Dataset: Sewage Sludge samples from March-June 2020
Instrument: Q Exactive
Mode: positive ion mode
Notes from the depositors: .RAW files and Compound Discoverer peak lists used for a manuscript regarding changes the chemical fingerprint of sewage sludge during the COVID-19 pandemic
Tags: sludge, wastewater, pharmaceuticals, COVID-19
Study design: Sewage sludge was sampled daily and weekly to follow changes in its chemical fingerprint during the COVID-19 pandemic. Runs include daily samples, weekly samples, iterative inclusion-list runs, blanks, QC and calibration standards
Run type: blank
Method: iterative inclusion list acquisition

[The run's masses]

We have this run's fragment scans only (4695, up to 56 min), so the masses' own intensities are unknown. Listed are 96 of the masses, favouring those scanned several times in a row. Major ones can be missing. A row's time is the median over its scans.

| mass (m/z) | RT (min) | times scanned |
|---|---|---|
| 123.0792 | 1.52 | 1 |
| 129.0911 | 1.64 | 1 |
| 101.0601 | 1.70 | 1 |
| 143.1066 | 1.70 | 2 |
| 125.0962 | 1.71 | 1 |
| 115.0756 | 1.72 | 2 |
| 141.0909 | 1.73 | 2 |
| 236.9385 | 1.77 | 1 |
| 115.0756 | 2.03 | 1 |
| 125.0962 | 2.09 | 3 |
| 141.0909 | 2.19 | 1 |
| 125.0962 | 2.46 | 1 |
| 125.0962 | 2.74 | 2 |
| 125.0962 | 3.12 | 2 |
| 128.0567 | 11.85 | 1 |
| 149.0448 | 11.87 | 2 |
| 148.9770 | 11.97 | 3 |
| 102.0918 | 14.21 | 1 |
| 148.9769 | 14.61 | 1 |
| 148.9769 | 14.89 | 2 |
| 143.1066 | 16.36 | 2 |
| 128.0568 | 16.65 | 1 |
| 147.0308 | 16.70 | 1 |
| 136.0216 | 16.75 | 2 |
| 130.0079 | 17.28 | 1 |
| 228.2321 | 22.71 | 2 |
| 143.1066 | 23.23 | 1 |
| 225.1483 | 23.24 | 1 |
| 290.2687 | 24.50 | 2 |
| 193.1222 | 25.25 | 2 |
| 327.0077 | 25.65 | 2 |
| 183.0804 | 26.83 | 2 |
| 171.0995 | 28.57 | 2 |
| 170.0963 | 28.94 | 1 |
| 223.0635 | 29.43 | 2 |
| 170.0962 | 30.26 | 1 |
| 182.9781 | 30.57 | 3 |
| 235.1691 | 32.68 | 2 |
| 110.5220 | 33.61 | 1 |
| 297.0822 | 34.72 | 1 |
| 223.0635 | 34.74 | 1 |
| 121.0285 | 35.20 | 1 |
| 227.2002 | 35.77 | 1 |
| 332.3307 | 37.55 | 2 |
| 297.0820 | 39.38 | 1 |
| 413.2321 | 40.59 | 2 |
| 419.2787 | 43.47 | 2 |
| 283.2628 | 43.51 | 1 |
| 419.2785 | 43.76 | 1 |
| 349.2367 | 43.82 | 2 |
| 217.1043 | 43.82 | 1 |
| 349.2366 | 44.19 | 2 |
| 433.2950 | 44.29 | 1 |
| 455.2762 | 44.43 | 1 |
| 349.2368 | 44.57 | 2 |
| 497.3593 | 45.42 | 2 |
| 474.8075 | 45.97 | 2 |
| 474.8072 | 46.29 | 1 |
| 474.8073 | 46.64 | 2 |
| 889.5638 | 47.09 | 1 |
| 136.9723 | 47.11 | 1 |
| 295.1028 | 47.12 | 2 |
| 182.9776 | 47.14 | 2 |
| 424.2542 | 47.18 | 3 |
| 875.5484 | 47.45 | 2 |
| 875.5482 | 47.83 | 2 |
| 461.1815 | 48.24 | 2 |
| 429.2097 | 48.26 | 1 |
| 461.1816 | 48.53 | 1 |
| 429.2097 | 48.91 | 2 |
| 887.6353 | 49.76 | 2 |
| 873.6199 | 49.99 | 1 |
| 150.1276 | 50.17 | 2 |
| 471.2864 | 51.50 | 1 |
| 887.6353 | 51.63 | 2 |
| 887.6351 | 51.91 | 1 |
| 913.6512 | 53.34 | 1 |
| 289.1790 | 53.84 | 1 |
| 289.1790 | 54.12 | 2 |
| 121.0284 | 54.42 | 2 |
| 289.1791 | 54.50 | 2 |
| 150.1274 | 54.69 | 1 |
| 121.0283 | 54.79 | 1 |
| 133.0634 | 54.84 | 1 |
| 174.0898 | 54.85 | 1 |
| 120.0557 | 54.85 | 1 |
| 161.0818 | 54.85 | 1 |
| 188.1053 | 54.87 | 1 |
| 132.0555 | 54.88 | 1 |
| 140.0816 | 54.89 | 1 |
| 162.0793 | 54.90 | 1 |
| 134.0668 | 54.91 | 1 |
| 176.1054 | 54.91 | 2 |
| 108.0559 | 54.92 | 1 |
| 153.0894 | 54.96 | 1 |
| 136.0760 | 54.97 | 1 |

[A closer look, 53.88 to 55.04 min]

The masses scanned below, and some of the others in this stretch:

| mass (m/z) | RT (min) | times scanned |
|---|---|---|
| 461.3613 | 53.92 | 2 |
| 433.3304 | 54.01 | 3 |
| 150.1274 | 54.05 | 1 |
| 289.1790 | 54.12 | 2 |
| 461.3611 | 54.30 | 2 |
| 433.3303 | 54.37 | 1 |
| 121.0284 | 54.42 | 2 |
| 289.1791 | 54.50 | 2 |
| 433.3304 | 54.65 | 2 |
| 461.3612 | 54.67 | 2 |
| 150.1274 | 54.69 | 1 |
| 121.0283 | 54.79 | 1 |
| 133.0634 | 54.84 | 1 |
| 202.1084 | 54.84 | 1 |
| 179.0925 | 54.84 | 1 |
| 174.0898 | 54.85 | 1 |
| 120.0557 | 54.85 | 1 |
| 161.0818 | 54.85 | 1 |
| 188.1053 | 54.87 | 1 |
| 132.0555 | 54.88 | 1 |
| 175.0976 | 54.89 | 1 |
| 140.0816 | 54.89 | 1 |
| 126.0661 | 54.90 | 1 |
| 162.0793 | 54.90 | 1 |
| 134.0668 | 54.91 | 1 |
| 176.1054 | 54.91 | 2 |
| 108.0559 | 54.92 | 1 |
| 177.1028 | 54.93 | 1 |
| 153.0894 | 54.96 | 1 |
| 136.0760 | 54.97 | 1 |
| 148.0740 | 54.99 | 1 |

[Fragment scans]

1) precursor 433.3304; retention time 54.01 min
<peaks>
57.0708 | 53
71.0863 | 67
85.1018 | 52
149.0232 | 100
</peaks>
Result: Ion C27H45O4+, likely [M+H]+ of C27H44O4; structure open.
Peaks: 149.0232 C8H5O3+; 85.1018 C6H13+; 71.0863 C5H11+; 57.0708 C4H9+
Chance of each structure for C27H44O4 [M+H]+: CC(C)CCCCCCCOC(=O)c1ccccc1C(=O)OCCCCCCC(C)C: 14%; 2-O-decyl 1-O-nonyl benzene-1,2-dicarboxylate, CCCCCCCCCCOC(=O)c1ccccc1C(=O)OCCCCCCCCC: 9%; not listed: 77%

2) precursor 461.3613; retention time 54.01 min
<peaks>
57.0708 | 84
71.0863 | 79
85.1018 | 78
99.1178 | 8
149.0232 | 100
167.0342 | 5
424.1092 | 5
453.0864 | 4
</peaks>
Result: [M+H]+ of C29H48O4; a weak lead is CC(C)CCCCCCCCOC(=O)c1ccccc1C(=O)OCCCCCCCC(C)C or something close to it. Likely class: Benzene and substituted derivatives.
Peaks: 167.0342 C8H7O4+; 149.0232 C8H5O3+; 99.1178 C7H15+; 85.1018 C6H13+; 71.0863 C5H11+; 57.0708 C4H9+
Chance of each structure for C29H48O4 [M+H]+: CC(C)CCCCCCCCOC(=O)c1ccccc1C(=O)OCCCCCCCC(C)C: 16%; 1-O-decyl 2-O-undecyl benzene-1,2-dicarboxylate, CCCCCCCCCCCOC(=O)c1ccccc1C(=O)OCCCCCCCCCC: 8%; CC(C)CCCCCCCCCCOC(=O)c1ccccc1C(=O)OCCCCCC(C)C: 5%; 1-O-decyl 2-O-(9-methyldecyl) benzene-1,2-dicarboxylate, CCCCCCCCCCOC(=O)c1ccccc1C(=O)OCCCCCCCCC(C)C: 4%; 2-O-(8-methylnonyl) 1-O-undecyl benzene-1,2-dicarboxylate, CCCCCCCCCCCOC(=O)c1ccccc1C(=O)OCCCCCCCC(C)C: 3%; not listed: 64%

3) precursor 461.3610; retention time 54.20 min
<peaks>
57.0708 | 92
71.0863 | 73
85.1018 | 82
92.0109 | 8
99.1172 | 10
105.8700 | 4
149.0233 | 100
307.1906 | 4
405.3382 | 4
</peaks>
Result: [M+H]+ of C29H48O4; a weak lead is CC(C)CCCCCCCCOC(=O)c1ccccc1C(=O)OCCCCCCCC(C)C or something close to it. Likely class: Benzene and substituted derivatives.
Peaks: 405.3382 C26H45O3+ (loss of C3H4O); 307.1906 C18H27O4+ (loss of C11H22); 149.0233 C8H5O3+; 99.1172 C7H15+; 85.1018 C6H13+; 71.0863 C5H11+; 57.0708 C4H9+
Chance of each structure for C29H48O4 [M+H]+: CC(C)CCCCCCCCOC(=O)c1ccccc1C(=O)OCCCCCCCC(C)C: 16%; 1-O-decyl 2-O-undecyl benzene-1,2-dicarboxylate, CCCCCCCCCCCOC(=O)c1ccccc1C(=O)OCCCCCCCCCC: 8%; CC(C)CCCCCCCCCCOC(=O)c1ccccc1C(=O)OCCCCCC(C)C: 5%; 1-O-decyl 2-O-(9-methyldecyl) benzene-1,2-dicarboxylate, CCCCCCCCCCOC(=O)c1ccccc1C(=O)OCCCCCCCCC(C)C: 4%; 2-O-(8-methylnonyl) 1-O-undecyl benzene-1,2-dicarboxylate, CCCCCCCCCCCOC(=O)c1ccccc1C(=O)OCCCCCCCC(C)C: 3%; not listed: 64%

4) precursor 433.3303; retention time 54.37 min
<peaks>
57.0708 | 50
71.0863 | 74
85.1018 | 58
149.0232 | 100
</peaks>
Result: Ion C27H45O4+, likely [M+H]+ of C27H44O4; structure open. Likely class: Benzene and substituted derivatives.
Peaks: 149.0232 C8H5O3+; 85.1018 C6H13+; 71.0863 C5H11+; 57.0708 C4H9+
Chance of each structure for C27H44O4 [M+H]+: CC(C)CCCCCCCOC(=O)c1ccccc1C(=O)OCCCCCCC(C)C: 14%; 2-O-decyl 1-O-nonyl benzene-1,2-dicarboxylate, CCCCCCCCCCOC(=O)c1ccccc1C(=O)OCCCCCCCCC: 9%; not listed: 77%

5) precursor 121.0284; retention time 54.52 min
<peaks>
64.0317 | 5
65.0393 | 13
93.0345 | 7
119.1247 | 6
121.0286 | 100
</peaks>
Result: Ion C7H5O2+, likely [M+H]+ of C7H4O2; structure open.
Peaks: 121.0286 precursor; 93.0345 C6H5O+ (loss of CO); 65.0393 C5H5+ (loss of C2O2); 64.0317 C5H4+•
Chance of each structure for C7H4O2 [M+H]+: [(E)-hex-3-en-1,5-diyn-3-yl] formate, C#CC=C(C#C)OC=O: 16%; not listed: 84%

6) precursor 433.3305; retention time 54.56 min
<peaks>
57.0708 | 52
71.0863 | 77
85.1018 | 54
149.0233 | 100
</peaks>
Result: Ion C27H45O4+, likely [M+H]+ of C27H44O4; structure open. Likely class: Benzene and substituted derivatives.
Peaks: 149.0233 C8H5O3+; 85.1018 C6H13+; 71.0863 C5H11+; 57.0708 C4H9+
Chance of each structure for C27H44O4 [M+H]+: CC(C)CCCCCCCOC(=O)c1ccccc1C(=O)OCCCCCCC(C)C: 14%; 2-O-decyl 1-O-nonyl benzene-1,2-dicarboxylate, CCCCCCCCCCOC(=O)c1ccccc1C(=O)OCCCCCCCCC: 9%; not listed: 77%

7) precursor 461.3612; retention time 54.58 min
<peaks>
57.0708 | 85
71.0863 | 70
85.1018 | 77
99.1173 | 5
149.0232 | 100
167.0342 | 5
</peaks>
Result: [M+H]+ of C29H48O4; a weak lead is CC(C)CCCCCCCCOC(=O)c1ccccc1C(=O)OCCCCCCCC(C)C or something close to it. Likely class: Benzene and substituted derivatives.
Peaks: 167.0342 C8H7O4+; 149.0232 C8H5O3+; 99.1173 C7H15+; 85.1018 C6H13+; 71.0863 C5H11+; 57.0708 C4H9+
Chance of each structure for C29H48O4 [M+H]+: CC(C)CCCCCCCCOC(=O)c1ccccc1C(=O)OCCCCCCCC(C)C: 16%; 1-O-decyl 2-O-undecyl benzene-1,2-dicarboxylate, CCCCCCCCCCCOC(=O)c1ccccc1C(=O)OCCCCCCCCCC: 8%; CC(C)CCCCCCCCCCOC(=O)c1ccccc1C(=O)OCCCCCC(C)C: 5%; 1-O-decyl 2-O-(9-methyldecyl) benzene-1,2-dicarboxylate, CCCCCCCCCCOC(=O)c1ccccc1C(=O)OCCCCCCCCC(C)C: 4%; 2-O-(8-methylnonyl) 1-O-undecyl benzene-1,2-dicarboxylate, CCCCCCCCCCCOC(=O)c1ccccc1C(=O)OCCCCCCCC(C)C: 3%; not listed: 64%

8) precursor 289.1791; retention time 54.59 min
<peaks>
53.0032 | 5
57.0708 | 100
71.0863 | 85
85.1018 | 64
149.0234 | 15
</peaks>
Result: Ion formula probably C18H25O3+. This ion alone may not settle the call.
Peaks: 149.0234 C8H5O3+ (loss of C10H20); 85.1018 C6H13+; 71.0863 C5H11+; 57.0708 C4H9+; 53.0032 C3HO+

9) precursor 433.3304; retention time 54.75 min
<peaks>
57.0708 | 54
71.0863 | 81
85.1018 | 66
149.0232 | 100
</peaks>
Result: Ion C27H45O4+, likely [M+H]+ of C27H44O4; structure open. Likely class: Benzene and substituted derivatives.
Peaks: 149.0232 C8H5O3+; 85.1018 C6H13+; 71.0863 C5H11+; 57.0708 C4H9+
Chance of each structure for C27H44O4 [M+H]+: CC(C)CCCCCCCOC(=O)c1ccccc1C(=O)OCCCCCCC(C)C: 14%; 2-O-decyl 1-O-nonyl benzene-1,2-dicarboxylate, CCCCCCCCCCOC(=O)c1ccccc1C(=O)OCCCCCCCCC: 9%; not listed: 77%

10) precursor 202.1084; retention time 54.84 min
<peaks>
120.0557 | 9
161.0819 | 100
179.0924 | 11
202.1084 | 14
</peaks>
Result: Ion formula C10H12N5+; adduct and structure open.
Peaks: 202.1084 precursor; 161.0819 C8H9N4+ (loss of C2H3N); 120.0557 C6H6N3+ (loss of C4H6N2)

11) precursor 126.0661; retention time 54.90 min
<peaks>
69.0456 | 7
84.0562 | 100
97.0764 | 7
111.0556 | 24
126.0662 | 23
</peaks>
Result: Ion C5H8N3O+, likely [M+H]+ of C5H7N3O; structure open.
Peaks: 126.0662 precursor; 84.0562 C3H6N3+ (loss of C2H2O); 69.0456 C3H5N2+ (loss of C2H3NO)

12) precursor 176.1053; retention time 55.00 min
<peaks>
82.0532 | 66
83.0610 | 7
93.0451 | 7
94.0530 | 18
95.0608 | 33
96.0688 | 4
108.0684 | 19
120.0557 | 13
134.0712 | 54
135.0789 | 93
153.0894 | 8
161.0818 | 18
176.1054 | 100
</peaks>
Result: Not annotated.

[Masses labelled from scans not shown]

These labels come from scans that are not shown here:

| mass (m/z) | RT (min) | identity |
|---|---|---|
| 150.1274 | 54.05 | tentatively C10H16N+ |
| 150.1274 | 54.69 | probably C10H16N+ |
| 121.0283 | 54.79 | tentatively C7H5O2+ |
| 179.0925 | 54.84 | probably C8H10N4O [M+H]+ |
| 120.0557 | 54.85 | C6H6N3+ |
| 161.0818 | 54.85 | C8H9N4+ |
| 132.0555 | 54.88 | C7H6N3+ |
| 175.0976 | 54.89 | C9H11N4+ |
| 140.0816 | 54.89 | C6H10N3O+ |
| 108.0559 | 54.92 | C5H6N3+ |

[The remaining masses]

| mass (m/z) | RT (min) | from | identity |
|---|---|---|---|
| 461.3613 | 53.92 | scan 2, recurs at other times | tentatively CC(C)CCCCCCCCOC(=O)c1ccccc1C(=O)OCCCCCCCC(C)C or an isomer, C29H48O4 [M+H]+, usually a lab contaminant (perhaps background, or a peak's tail) |
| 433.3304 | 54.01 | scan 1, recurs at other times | probably C27H44O4 [M+H]+ (perhaps background, or a peak's tail) |
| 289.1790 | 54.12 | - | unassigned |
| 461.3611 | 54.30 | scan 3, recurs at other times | tentatively CC(C)CCCCCCCCOC(=O)c1ccccc1C(=O)OCCCCCCCC(C)C or an isomer, C29H48O4 [M+H]+, usually a lab contaminant (perhaps background, or a peak's tail) |
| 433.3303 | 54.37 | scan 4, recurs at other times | probably C27H44O4 [M+H]+ (perhaps background, or a peak's tail) |
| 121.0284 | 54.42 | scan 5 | probably C7H4O2 [M+H]+ |
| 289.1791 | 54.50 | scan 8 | tentatively C18H25O3+ |
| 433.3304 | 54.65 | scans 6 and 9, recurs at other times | probably C27H44O4 [M+H]+ (perhaps background, or a peak's tail) |
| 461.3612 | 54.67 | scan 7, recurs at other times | tentatively CC(C)CCCCCCCCOC(=O)c1ccccc1C(=O)OCCCCCCCC(C)C or an isomer, C29H48O4 [M+H]+, usually a lab contaminant (perhaps background, or a peak's tail) |
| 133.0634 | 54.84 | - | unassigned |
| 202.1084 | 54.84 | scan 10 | C10H12N5+ |
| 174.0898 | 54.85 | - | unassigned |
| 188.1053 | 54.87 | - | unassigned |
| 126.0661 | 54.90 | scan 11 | probably C5H7N3O [M+H]+ |
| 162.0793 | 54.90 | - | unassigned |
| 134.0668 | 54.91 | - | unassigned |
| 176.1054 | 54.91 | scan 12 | unassigned |
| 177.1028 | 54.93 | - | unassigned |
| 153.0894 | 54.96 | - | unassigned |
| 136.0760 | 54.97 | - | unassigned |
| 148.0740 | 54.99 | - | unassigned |